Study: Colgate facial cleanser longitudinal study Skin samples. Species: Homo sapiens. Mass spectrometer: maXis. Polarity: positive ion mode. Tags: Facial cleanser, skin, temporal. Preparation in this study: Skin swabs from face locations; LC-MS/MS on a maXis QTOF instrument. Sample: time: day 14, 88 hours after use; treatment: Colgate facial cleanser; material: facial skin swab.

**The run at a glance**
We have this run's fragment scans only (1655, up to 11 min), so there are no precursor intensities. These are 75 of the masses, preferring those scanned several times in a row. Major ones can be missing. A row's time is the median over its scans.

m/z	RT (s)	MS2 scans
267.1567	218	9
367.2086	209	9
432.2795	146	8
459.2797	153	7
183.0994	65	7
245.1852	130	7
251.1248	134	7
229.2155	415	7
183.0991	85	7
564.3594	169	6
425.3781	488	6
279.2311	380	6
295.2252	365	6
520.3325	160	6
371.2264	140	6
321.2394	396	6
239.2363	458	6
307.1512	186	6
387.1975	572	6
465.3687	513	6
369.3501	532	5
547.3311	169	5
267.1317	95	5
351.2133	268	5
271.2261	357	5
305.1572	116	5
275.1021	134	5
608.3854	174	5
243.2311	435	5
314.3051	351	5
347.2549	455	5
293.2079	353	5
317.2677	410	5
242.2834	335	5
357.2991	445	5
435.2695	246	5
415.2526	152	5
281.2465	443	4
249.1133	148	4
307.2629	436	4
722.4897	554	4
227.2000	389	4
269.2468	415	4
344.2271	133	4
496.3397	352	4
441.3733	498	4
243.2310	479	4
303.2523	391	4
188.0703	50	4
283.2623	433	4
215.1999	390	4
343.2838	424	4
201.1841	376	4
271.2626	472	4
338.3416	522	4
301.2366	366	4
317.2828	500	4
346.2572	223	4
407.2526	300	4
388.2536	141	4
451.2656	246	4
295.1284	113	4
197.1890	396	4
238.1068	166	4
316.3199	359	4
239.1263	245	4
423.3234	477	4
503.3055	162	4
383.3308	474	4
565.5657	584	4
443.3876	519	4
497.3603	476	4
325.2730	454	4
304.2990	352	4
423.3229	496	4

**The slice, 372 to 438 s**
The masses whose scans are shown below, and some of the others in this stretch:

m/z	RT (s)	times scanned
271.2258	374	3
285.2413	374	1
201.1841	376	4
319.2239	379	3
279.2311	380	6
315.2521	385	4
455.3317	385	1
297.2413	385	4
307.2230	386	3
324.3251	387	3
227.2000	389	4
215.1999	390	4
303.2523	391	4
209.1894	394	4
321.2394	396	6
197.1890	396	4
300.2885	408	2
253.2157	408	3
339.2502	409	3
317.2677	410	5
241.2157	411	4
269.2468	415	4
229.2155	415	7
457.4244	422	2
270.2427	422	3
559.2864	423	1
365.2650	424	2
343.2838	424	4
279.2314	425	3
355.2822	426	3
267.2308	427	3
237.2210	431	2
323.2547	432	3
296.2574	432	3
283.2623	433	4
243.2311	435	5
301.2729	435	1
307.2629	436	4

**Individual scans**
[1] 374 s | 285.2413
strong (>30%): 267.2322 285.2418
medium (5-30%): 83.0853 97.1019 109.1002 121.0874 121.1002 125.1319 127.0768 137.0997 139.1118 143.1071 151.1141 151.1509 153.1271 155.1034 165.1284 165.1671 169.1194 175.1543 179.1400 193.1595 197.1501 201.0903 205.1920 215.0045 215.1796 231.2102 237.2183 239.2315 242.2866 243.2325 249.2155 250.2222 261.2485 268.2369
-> The ion is C17H33O3+.
Assigned peaks: 83.0853 = C6H11+; 97.1019 = C7H13+ loss of C10H20O3; 109.1002 = C8H13+ loss of C9H20O3; 121.1002 = C9H13+; 125.1319 = C9H17+ loss of C8H16O3; 139.1118 = C9H15O+ loss of C8H18O2; 143.1071 = C8H15O2+ loss of C9H18O; 153.1271 = C10H17O+ loss of C7H16O2; 215.1796 = C16H23+; 231.2102 = C17H27+ loss of 3 H2O; 243.2325 = C15H31O2+ loss of C2H2O; 267.2322 = C17H31O2+ loss of H2O; 285.2418 = precursor

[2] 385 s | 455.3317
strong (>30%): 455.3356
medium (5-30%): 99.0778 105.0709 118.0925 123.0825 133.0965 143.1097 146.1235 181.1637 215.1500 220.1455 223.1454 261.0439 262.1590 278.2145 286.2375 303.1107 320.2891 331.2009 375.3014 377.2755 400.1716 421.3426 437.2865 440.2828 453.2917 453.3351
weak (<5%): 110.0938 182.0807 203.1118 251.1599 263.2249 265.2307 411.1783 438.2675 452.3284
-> Tentative composition C24H48NaO6+. This ion alone may not settle the call.

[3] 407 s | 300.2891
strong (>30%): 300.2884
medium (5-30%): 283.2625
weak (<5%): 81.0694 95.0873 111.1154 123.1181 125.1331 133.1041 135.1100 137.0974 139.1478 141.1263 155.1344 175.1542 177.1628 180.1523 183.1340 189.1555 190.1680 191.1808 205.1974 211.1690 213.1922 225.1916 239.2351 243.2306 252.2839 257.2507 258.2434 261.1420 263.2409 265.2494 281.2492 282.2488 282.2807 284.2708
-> The ion is C18H38NO2+.
Assigned peaks: 81.0694 = C6H9+; 111.1154 = C8H15+ loss of C10H23NO2; 125.1331 = C9H17+ loss of C9H21NO2; 139.1478 = C10H19+ loss of C8H19NO2; 141.1263 = C9H17O+ loss of C9H21NO; 239.2351 = C16H31O+ loss of C2H7NO; 243.2306 = C15H31O2+ loss of C3H7N; 258.2434 = C15H32NO2+ loss of C3H6; 282.2807 = C18H36NO+ loss of H2O; 283.2625 = C18H35O2+ loss of NH3; 300.2884 = precursor
Possible structures for C18H37NO2 [M+H]+ (probability): 0.21 Palmitoylethanolamide, CCCCCCCCCCCCCCCC(=O)NCCO; 0.04 N-(3-hydroxypropyl)pentadecanamide, CCCCCCCCCCCCCCC(=O)NCCCO; 0.75 none of these

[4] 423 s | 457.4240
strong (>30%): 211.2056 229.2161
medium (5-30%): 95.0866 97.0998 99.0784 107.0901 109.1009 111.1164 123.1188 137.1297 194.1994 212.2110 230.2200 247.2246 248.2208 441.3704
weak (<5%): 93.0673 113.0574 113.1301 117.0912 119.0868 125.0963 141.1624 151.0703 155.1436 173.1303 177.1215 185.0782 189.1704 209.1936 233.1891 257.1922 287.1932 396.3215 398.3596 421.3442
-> The ion is C28H57O4+.
Assigned peaks: 95.0866 = C7H11+; 97.0998 = C7H13+; 109.1009 = C8H13+; 111.1164 = C8H15+; 117.0912 = C6H13O2+; 141.1624 = C10H21+; 211.2056 = C14H27O+; 229.2161 = C14H29O2+; 247.2246 = C14H31O3+

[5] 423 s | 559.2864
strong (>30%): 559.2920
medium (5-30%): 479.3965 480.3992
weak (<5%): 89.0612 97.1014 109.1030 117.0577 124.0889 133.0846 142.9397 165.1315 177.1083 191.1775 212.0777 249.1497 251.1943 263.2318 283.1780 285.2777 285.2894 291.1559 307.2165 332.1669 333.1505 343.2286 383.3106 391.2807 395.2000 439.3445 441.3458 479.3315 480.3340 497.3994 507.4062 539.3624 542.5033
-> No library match. Formula: undetermined. Mass differences fit SO3 to 479.3315. By mass alone: 97.1014 C7H13+.

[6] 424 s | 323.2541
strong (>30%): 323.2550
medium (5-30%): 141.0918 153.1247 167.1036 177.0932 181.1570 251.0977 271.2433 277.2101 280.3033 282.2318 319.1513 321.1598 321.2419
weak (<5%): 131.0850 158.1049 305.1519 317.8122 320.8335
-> The ion is C18H36NaO3+. This ion alone may not settle the call.

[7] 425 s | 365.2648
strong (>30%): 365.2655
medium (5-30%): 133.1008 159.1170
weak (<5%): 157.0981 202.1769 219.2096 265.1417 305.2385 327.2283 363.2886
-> Tentative composition C20H38NaO4+.
Assigned peaks: 133.1008 = C10H13+; 159.1170 = C12H15+; 265.1417 = C13H22NaO4+ loss of C7H16; 365.2655 = precursor
Possible structures for C20H38O4 [M+Na]+ (probability): 0.11 diethyl 2,2,3,3-tetrapropylbutanedioate, CCCC(CCC)(C(=O)OCC)C(CCC)(CCC)C(=O)OCC; 0.89 none of these

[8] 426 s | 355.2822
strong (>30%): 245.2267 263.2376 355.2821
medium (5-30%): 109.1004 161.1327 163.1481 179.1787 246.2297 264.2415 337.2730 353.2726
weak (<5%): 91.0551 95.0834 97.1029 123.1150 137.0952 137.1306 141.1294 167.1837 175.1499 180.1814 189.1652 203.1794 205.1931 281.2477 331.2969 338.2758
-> Ion C21H39O4+, likely [M+H]+ of C21H38O4; structure open. Likely class: Fatty Acyls.
Assigned peaks: 109.1004 = C8H13+; 161.1327 = C12H17+; 163.1481 = C12H19+ loss of C9H20O4; 179.1787 = C13H23+ loss of C8H16O4; 245.2267 = C18H29+; 263.2376 = C18H31O+ loss of C3H8O3; 281.2477 = C18H33O2+ loss of C3H6O2; 337.2730 = C21H37O3+ loss of H2O; 355.2821 = precursor

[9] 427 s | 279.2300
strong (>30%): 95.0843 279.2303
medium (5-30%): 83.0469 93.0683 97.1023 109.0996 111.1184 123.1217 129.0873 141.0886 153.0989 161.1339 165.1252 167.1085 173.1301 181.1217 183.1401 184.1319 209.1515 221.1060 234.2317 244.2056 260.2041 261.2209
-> Tentative composition C18H31O2+.

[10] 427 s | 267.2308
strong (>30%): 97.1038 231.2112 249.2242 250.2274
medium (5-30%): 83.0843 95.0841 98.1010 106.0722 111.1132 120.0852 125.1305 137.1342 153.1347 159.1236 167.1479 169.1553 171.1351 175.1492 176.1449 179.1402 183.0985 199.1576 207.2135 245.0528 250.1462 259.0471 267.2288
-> Ion C17H31O2+, likely [M+H]+ of C17H30O2; structure open.

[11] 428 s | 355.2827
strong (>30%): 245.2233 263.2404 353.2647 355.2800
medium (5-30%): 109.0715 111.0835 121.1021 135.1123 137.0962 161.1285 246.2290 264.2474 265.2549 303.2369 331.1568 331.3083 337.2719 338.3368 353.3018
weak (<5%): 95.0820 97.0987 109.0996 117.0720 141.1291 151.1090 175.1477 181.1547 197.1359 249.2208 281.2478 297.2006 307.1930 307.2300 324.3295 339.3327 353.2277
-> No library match. Formula: undetermined. Mass differences fit H2O to 337.2719. By mass alone: 121.1021 C9H13+.

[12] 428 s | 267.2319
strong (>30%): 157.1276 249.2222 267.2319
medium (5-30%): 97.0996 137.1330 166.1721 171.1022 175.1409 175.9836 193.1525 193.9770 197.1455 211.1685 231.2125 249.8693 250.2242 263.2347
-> Ion C17H31O2+, likely [M+H]+ of C17H30O2; structure open.

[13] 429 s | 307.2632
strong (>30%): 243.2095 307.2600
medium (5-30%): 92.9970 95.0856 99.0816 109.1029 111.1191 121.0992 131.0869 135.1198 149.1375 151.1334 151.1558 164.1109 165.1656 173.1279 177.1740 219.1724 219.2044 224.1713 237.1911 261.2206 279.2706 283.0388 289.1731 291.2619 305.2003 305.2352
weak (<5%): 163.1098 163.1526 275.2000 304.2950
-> Ion C20H35O2+, likely [M+H]+ of C20H34O2; structure open.

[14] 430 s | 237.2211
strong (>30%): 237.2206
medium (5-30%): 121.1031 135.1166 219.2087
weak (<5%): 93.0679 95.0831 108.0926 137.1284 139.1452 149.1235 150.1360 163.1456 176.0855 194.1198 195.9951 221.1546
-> The ion is C16H29O+.

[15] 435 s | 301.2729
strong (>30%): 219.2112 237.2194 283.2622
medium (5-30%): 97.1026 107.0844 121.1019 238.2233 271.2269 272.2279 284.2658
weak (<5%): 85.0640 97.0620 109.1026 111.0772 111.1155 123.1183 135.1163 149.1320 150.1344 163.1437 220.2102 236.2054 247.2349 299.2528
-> Ion C18H37O3+, likely [M+H]+ of C18H36O3; structure open. Likely class: Fatty Acyls.
Assigned peaks: 107.0844 = C8H11+; 121.1019 = C9H13+; 135.1163 = C10H15+; 149.1320 = C11H17+; 219.2112 = C16H27+; 237.2194 = C16H29O+; 271.2269 = C16H31O3+ loss of C2H6; 283.2622 = C18H35O2+ loss of H2O
Possible structures for C18H36O3 [M+H]+ (probability): 0.06 ethyl 16-hydroxyhexadecanoate, CCOC(=O)CCCCCCCCCCCCCCCO; 0.05 ethyl 3-hydroxyhexadecanoate, CCCCCCCCCCCCCC(O)CC(=O)OCC; 0.89 none of these

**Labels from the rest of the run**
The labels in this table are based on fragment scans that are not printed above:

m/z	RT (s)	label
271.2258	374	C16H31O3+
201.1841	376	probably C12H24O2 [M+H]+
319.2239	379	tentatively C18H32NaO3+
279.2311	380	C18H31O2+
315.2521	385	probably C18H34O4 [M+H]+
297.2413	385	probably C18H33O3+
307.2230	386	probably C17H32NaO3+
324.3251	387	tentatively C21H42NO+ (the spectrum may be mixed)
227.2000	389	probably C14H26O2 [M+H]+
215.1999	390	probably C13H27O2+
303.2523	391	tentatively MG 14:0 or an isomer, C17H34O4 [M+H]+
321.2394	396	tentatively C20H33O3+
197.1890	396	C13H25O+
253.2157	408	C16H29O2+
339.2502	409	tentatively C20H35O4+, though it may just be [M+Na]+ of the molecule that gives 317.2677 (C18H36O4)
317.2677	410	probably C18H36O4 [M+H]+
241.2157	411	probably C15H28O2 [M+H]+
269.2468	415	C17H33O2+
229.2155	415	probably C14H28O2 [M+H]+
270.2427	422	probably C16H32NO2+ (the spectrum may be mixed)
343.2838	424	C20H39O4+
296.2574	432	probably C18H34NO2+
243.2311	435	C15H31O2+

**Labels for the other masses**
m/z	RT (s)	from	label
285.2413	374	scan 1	C17H33O3+
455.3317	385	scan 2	tentatively C24H48NaO6+
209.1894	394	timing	probably [M+H-H2O]+ of the molecule that gives 227.2000 (C14H26O2)
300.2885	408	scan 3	C18H38NO2+
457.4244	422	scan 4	C28H57O4+
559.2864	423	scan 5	unknown
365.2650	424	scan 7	tentatively C20H38NaO4+
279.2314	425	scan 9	tentatively C18H31O2+
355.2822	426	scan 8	probably C21H38O4 [M+H]+
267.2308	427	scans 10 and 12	probably C17H30O2 [M+H]+
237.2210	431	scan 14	probably C16H29O+
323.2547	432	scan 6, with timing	probably [M+Na]+ of the molecule that gives 301.2729 (C18H36O3)
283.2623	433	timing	probably [M+H-H2O]+ of the molecule that gives 301.2729 (C18H36O3)
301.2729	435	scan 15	probably C18H36O3 [M+H]+
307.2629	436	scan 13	probably C20H34O2 [M+H]+

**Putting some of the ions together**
- At 389 s, 2 masses probably come from one molecule, C14H26O2: 227.2000 [M+H]+ and 209.1894 [M+H-H2O]+.
- At 435 s, 3 masses probably come from one molecule, C18H36O3: 301.2729 [M+H]+, 323.2547 [M+Na]+ and 283.2623 [M+H-H2O]+.